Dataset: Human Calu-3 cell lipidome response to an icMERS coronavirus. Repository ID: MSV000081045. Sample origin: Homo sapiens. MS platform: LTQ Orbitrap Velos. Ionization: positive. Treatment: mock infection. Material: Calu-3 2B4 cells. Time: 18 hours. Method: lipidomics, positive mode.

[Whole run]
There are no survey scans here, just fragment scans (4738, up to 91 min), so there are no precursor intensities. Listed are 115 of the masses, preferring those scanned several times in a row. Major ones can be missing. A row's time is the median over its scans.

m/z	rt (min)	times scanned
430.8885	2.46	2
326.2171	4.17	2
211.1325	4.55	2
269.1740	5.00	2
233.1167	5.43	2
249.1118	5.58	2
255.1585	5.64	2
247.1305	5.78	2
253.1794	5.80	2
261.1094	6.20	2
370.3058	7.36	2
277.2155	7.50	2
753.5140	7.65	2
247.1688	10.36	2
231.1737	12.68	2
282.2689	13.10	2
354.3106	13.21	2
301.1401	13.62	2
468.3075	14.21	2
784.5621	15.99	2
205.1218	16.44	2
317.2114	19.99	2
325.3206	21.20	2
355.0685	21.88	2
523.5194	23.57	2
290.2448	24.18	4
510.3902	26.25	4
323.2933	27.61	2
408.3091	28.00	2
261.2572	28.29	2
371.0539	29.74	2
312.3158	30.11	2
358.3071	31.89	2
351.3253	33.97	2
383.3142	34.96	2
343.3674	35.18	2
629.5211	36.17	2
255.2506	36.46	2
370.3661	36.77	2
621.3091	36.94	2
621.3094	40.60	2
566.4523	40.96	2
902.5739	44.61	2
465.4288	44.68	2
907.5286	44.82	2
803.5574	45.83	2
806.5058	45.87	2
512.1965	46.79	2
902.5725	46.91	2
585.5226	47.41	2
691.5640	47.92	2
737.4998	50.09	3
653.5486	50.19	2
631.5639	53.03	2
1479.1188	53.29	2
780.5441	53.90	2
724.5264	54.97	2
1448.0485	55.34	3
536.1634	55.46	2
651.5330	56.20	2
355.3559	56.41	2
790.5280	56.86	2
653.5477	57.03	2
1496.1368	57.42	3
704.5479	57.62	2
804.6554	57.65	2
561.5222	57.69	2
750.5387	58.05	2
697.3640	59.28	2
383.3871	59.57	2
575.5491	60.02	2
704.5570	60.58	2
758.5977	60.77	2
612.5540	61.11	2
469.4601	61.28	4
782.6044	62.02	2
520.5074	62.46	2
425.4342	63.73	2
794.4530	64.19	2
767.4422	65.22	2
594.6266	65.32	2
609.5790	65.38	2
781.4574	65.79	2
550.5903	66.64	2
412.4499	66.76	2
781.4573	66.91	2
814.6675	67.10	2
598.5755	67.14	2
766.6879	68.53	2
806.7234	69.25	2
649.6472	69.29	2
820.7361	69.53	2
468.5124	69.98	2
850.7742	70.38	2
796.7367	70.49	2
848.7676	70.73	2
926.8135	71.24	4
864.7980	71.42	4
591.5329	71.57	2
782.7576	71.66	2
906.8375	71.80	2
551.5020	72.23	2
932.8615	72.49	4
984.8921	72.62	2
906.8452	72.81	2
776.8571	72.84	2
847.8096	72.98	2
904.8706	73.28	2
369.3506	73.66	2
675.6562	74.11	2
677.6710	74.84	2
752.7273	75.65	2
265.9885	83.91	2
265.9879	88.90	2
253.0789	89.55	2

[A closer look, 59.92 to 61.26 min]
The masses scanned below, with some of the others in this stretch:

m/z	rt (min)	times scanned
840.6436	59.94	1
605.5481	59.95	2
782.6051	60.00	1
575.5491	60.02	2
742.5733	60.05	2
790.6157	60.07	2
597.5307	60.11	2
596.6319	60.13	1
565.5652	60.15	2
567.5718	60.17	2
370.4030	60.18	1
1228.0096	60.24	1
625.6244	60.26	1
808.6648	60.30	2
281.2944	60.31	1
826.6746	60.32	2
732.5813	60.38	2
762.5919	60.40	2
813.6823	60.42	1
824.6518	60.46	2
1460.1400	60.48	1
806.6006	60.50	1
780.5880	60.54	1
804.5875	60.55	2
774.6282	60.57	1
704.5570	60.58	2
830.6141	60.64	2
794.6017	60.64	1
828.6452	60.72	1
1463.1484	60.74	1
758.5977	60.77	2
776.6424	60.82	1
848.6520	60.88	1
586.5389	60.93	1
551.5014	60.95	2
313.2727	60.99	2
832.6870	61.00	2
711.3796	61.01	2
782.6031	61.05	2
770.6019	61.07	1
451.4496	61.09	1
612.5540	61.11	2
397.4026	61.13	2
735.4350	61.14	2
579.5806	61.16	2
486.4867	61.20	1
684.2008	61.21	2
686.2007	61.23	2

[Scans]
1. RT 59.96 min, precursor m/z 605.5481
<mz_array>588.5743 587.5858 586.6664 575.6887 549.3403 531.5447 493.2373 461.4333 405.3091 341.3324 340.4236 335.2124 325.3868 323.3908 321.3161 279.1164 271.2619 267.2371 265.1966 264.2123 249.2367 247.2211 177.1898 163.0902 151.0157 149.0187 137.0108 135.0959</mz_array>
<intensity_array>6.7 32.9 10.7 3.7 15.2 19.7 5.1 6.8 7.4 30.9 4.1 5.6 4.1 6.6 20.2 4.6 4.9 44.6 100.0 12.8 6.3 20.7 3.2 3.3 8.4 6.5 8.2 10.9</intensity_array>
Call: Best ion formula, uncertain: C39H73O4+. A better scan would help confirm this.

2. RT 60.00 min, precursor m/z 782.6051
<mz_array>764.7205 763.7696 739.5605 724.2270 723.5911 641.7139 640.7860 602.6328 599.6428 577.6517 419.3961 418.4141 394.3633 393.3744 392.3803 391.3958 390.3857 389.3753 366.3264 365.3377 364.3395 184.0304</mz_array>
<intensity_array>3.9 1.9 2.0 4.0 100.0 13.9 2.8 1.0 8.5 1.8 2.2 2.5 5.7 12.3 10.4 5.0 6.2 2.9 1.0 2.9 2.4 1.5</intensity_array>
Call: Best ion formula, uncertain: C45H85NO7P+. A better scan would help confirm this.
Peaks:
  723.5911 = C43H82NO5P+•

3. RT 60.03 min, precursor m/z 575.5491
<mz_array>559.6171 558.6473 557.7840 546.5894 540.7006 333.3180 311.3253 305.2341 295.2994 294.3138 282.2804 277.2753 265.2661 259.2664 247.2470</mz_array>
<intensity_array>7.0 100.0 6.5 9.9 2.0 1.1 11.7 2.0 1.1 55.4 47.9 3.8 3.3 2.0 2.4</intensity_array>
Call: Ion formula C37H71N2O2+; adduct and structure open. A better scan would help confirm this. Some main peaks are unassigned, so the spectrum may be mixed.

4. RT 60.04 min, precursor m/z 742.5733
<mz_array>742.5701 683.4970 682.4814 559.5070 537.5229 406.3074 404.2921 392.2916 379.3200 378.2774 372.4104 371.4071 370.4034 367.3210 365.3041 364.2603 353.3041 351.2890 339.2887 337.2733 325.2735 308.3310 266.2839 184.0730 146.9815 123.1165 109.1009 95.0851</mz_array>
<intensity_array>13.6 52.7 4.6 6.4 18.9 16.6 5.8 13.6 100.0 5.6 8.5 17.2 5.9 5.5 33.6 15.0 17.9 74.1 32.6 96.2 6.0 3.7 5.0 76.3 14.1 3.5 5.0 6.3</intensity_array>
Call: Best ion formula, uncertain: C42H81NO7P+.
Peaks:
  95.0851 = C7H11+
  109.1009 = C8H13+
  184.0730 = C5H15NO4P+
  266.2839 = C18H36N+
  325.2735 = C20H37O3+
  337.2733 = C21H37O3+
  339.2887 = C21H39O3+
  351.2890 = C22H39O3+
  353.3041 = C22H41O3+
  364.2603 = C18H39NO4P+
  365.3041 = C23H41O3+
  367.3210 = C23H43O3+
  370.4034 = C24H52NO+
  379.3200 = C24H43O3+
  392.2916 = C20H43NO4P+
  404.2921 = C21H43NO4P+
  406.3074 = C21H45NO4P+
  537.5229 = C35H69O3+
  559.5070 = C37H67O3+
  742.5701 = precursor

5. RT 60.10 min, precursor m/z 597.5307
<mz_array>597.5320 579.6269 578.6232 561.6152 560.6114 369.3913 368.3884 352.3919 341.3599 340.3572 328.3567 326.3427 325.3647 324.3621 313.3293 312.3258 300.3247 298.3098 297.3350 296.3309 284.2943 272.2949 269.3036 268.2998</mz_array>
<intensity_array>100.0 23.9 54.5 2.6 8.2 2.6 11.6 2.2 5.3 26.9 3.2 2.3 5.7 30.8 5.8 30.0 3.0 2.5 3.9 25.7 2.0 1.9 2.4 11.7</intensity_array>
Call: Ion formula C37H70N2NaO2+; adduct and structure open. Another ion of the same compound would help confirm this.
Peaks:
  268.2998 = C18H38N+
  296.3309 = C20H42N+
  298.3098 = C19H40NO+
  300.3247 = C19H42NO+
  312.3258 = C20H42NO+
  324.3621 = C22H46N+
  326.3427 = C21H44NO+
  328.3567 = C21H46NO+
  340.3572 = C22H46NO+
  352.3919 = C24H50N+
  368.3884 = C24H50NO+
  597.5320 = precursor

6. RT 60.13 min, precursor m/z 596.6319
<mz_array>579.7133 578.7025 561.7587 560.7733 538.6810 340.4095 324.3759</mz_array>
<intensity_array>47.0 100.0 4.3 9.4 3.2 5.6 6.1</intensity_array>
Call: Ion formula C39H82NO2+; adduct and structure open. A better scan would help confirm this.

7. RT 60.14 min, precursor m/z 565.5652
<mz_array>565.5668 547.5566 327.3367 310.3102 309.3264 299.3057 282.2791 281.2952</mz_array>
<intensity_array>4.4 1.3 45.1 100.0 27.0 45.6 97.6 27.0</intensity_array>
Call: Likely N-[2-(hexadecanoylamino)ethyl]octadecanamide, CCCCCCCCCCCCCCCCCC(=O)NCCNC(=O)CCCCCCCCCCCCCCC or a close isomer (C36H72N2O2, [M+H]+). Likely class: Fatty Acyls.
Peaks:
  281.2952 = C18H37N2+
  282.2791 = C18H36NO+
  299.3057 = C18H39N2O+
  309.3264 = C20H41N2+
  310.3102 = C20H40NO+
  327.3367 = C20H43N2O+
  565.5668 = precursor

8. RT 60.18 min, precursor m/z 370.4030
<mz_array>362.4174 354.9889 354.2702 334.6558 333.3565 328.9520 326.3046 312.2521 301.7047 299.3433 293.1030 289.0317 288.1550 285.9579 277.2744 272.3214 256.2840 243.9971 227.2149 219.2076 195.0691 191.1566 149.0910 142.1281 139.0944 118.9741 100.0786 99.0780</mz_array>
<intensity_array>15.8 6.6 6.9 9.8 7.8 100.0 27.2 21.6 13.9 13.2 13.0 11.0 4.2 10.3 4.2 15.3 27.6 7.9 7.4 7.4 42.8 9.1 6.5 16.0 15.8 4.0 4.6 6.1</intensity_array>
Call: Best ion formula, uncertain: C24H52NO+. A better scan would help confirm this. Some main peaks are unassigned, so the spectrum may be mixed.

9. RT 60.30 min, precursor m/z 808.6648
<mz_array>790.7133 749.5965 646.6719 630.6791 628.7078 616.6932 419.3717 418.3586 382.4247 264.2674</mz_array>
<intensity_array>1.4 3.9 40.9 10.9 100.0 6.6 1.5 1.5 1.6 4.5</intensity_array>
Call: Ion formula C48H90NO8+; adduct and structure open. A better scan would help confirm this. Some main peaks are unassigned, so the spectrum may be mixed.

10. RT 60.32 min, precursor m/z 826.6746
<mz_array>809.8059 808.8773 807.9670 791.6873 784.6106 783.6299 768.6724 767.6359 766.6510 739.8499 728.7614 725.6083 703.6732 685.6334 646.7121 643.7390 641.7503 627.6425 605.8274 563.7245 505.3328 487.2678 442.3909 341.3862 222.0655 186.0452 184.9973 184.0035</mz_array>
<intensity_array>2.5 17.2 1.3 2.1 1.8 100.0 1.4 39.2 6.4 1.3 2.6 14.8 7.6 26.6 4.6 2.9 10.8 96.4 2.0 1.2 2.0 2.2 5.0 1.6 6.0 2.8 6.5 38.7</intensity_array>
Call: Best ion formula, uncertain: C48H92NO9+.
Peaks:
  627.6425 = C44H83O+
  685.6334 = C42H85O6+
  725.6083 = C47H81O5+
  767.6359 = C46H87O8+ (loss of C2H5NO)

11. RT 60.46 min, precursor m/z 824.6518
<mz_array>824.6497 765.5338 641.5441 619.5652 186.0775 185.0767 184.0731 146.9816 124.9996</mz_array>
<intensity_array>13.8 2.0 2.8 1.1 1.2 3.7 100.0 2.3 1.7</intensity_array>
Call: Lipid PC O-40:4 (C48H90NO7P, [M+H]+); chains and positions are not fixed.
Peaks:
  184.0731 = C5H15NO4P+
  824.6497 = precursor

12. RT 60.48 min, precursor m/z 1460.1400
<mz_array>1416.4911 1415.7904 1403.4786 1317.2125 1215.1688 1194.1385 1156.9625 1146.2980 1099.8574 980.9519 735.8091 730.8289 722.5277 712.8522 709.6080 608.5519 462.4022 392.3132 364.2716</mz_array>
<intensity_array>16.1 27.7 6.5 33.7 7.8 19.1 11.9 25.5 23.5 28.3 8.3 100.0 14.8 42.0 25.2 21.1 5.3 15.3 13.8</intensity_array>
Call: Best ion formula, uncertain: C82H161N2O14P2+. Another ion of the same compound would help confirm this. Some main peaks are unassigned, so the spectrum may be mixed.

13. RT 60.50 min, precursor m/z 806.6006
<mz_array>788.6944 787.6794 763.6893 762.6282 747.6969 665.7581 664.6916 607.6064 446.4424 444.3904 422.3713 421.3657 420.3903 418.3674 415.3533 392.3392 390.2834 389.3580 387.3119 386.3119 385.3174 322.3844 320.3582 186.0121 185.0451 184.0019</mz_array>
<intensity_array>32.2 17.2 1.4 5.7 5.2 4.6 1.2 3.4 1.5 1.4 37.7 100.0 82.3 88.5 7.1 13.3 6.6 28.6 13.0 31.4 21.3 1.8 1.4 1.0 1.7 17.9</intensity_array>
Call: Best ion formula, uncertain: C47H85NO7P+. A better scan would help confirm this.
Peaks:
  387.3119 = C25H41NO2+•
  418.3674 = C27H48NO2+
  421.3657 = C27H49O3+

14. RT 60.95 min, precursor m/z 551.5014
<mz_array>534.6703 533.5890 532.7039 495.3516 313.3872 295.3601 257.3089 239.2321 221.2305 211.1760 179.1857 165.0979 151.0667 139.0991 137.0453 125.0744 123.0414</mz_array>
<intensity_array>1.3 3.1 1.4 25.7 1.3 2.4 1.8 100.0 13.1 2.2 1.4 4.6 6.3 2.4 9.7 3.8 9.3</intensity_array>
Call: Best ion formula, uncertain: C35H67O4+. A better scan would help confirm this. Some main peaks are unassigned, so the spectrum may be mixed.

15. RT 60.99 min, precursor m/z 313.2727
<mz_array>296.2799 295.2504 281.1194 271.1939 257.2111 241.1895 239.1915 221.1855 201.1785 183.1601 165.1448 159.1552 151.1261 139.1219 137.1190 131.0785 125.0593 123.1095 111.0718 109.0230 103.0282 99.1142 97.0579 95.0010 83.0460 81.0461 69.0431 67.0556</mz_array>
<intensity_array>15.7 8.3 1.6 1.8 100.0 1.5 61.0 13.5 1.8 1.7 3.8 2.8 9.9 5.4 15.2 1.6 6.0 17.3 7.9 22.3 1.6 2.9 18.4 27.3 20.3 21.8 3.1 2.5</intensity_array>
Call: Best ion formula, uncertain: C19H37O3+. Some main peaks are unassigned, so the spectrum may be mixed.

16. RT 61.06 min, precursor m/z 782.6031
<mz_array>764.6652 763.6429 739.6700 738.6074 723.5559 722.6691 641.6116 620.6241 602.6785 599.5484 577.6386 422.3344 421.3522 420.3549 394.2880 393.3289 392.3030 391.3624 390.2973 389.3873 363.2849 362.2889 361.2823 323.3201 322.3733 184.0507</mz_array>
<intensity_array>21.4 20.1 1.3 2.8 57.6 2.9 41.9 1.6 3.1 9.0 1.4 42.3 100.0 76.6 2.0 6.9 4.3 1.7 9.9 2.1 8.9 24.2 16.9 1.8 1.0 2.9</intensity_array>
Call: Best ion formula, uncertain: C45H85NO7P+. A better scan would help confirm this.

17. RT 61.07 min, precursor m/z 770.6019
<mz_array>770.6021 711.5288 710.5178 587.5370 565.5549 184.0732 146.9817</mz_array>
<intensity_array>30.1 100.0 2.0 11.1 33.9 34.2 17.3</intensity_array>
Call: Best ion formula, uncertain: C42H86NNaO7P+. Likely class: Glycerophospholipids.
Peaks:
  146.9817 = C2H5NaO4P+
  565.5549 = C37H73O3+
  711.5288 = C39H77NaO7P+ (loss of C3H9N)
  770.6021 = precursor

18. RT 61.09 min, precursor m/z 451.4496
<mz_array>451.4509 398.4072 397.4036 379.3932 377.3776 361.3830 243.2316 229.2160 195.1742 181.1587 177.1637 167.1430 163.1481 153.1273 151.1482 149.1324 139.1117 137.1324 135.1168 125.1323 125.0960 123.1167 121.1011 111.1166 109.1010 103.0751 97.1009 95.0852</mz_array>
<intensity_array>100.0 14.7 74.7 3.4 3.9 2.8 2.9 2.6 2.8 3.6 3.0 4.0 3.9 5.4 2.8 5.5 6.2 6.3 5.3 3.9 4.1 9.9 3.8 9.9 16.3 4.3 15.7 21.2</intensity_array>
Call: Formula candidates: C30H59O2+, score 0.87. Assuming C30H59O2+: assigned ions: 397.4036 C26H53O2+, 379.3932 C26H51O+, 377.3776 C26H49O+, 181.1587 C12H21O+, 177.1637 C13H21+, 167.1430 C11H19O+, 163.1481 C12H19+, 153.1273 C10H17O+, 149.1324 C11H17+, 139.1117 C9H15O+, 137.1324 C10H17+, 135.1168 C10H15+, 125.1323 C9H17+, 125.0960 C8H13O+, 123.1167 C9H15+, 121.1011 C9H13+, 111.1166 C8H15+, 109.1010 C8H13+, 103.0751 C5H11O2+, 97.1009 C7H13+, 95.0852 C7H11+. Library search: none.

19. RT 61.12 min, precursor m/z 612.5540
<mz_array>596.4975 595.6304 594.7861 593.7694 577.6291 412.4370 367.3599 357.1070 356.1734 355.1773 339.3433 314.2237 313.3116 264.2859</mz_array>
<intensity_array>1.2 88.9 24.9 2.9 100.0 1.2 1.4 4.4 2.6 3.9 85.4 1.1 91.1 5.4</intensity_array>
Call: Best ion formula, uncertain: C37H74NO5+. A better scan would help confirm this. Some main peaks are unassigned, so the spectrum may be mixed.

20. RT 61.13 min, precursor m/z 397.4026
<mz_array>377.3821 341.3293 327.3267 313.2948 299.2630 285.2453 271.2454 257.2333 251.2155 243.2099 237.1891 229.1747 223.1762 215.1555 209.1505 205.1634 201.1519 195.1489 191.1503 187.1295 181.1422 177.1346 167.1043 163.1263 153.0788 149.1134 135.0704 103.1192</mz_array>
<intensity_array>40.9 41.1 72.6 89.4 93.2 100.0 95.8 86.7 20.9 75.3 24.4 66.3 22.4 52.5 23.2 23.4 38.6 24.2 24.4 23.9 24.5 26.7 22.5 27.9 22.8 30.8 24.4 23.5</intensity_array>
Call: Best ion formula, uncertain: C26H53O2+. Some main peaks are unassigned, so the spectrum may be mixed.

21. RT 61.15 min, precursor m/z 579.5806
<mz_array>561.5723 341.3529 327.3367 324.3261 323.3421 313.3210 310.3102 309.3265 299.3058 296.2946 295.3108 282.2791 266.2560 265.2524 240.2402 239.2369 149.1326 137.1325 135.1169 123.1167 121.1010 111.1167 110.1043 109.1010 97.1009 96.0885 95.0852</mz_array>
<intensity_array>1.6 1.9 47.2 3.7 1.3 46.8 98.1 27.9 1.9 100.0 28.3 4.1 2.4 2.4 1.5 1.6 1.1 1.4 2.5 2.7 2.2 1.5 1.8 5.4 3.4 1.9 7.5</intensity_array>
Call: Likely N-[2-(heptadecanoylamino)ethyl]octadecanamide, CCCCCCCCCCCCCCCCCC(=O)NCCNC(=O)CCCCCCCCCCCCCCCC or a close isomer (C37H74N2O2, [M+H]+). Likely class: Fatty Acyls.
Peaks:
  95.0852 = C7H11+
  109.1010 = C8H13+
  282.2791 = C18H36NO+
  295.3108 = C19H39N2+
  296.2946 = C19H38NO+
  309.3265 = C20H41N2+
  310.3102 = C20H40NO+
  313.3210 = C19H41N2O+
  327.3367 = C20H43N2O+

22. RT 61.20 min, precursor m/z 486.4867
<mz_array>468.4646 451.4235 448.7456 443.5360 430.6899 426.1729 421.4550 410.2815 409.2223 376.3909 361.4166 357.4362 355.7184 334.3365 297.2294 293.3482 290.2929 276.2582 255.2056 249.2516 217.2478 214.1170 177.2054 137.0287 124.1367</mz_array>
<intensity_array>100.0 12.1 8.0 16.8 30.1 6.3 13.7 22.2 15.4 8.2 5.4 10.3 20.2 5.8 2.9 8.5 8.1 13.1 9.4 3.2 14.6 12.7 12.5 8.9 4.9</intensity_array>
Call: Best ion formula, uncertain: C30H64NO3+. A better scan would help confirm this. Some main peaks are unassigned, so the spectrum may be mixed.

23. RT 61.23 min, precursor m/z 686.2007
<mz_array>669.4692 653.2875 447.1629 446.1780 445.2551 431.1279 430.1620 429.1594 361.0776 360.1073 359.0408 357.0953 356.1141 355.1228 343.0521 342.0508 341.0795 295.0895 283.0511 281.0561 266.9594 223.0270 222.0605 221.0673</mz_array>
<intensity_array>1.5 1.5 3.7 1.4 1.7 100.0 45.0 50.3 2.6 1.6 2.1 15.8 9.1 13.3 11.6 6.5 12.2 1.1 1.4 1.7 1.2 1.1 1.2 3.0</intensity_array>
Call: Likely siloxane background ion. A better scan would help confirm this.

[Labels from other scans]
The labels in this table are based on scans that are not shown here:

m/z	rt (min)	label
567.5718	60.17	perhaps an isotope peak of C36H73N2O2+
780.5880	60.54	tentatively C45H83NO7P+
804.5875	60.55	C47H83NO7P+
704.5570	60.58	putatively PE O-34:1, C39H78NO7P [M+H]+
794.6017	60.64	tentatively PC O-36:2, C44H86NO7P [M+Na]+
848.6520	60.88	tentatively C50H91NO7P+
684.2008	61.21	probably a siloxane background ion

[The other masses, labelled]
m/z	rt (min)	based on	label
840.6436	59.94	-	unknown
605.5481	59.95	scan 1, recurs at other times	tentatively C39H73O4+ (perhaps background, or a peak's tail)
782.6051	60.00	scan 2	tentatively C45H85NO7P+
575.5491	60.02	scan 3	probably C37H71N2O2+ (the spectrum may be mixed)
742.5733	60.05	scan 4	tentatively C42H81NO7P+
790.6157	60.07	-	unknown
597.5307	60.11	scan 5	probably C37H70N2NaO2+
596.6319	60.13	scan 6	probably C39H82NO2+
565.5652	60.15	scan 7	likely N-[2-(hexadecanoylamino)ethyl]octadecanamide or an isomer, C36H72N2O2 [M+H]+, usually a lab contaminant
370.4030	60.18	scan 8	tentatively C24H52NO+ (the spectrum may be mixed)
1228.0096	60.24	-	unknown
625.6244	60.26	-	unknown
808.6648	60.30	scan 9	probably C48H90NO8+ (the spectrum may be mixed)
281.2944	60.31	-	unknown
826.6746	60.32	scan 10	tentatively C48H92NO9+
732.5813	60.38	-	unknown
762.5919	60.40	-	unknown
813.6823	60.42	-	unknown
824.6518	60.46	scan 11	PC O-40:4, C48H90NO7P [M+H]+
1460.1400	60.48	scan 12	tentatively C82H161N2O14P2+ (the spectrum may be mixed)
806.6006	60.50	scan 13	tentatively C47H85NO7P+
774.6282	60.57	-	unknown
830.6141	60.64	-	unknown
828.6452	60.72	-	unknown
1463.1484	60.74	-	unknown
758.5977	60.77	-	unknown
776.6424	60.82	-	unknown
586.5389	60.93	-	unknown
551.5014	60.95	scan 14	tentatively C35H67O4+ (the spectrum may be mixed)
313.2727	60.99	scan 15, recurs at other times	tentatively C19H37O3+ (the spectrum may be mixed) (perhaps background, or a peak's tail)
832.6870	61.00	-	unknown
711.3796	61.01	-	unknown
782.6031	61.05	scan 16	tentatively C45H85NO7P+
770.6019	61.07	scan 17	tentatively C42H86NNaO7P+
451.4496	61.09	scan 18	unknown
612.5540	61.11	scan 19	tentatively C37H74NO5+ (the spectrum may be mixed)
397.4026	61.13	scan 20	tentatively C26H53O2+ (the spectrum may be mixed)
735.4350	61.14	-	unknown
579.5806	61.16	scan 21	likely N-[2-(heptadecanoylamino)ethyl]octadecanamide or an isomer, C37H74N2O2 [M+H]+, usually a lab contaminant
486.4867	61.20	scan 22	tentatively C30H64NO3+ (the spectrum may be mixed)
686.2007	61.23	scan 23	probably a siloxane background ion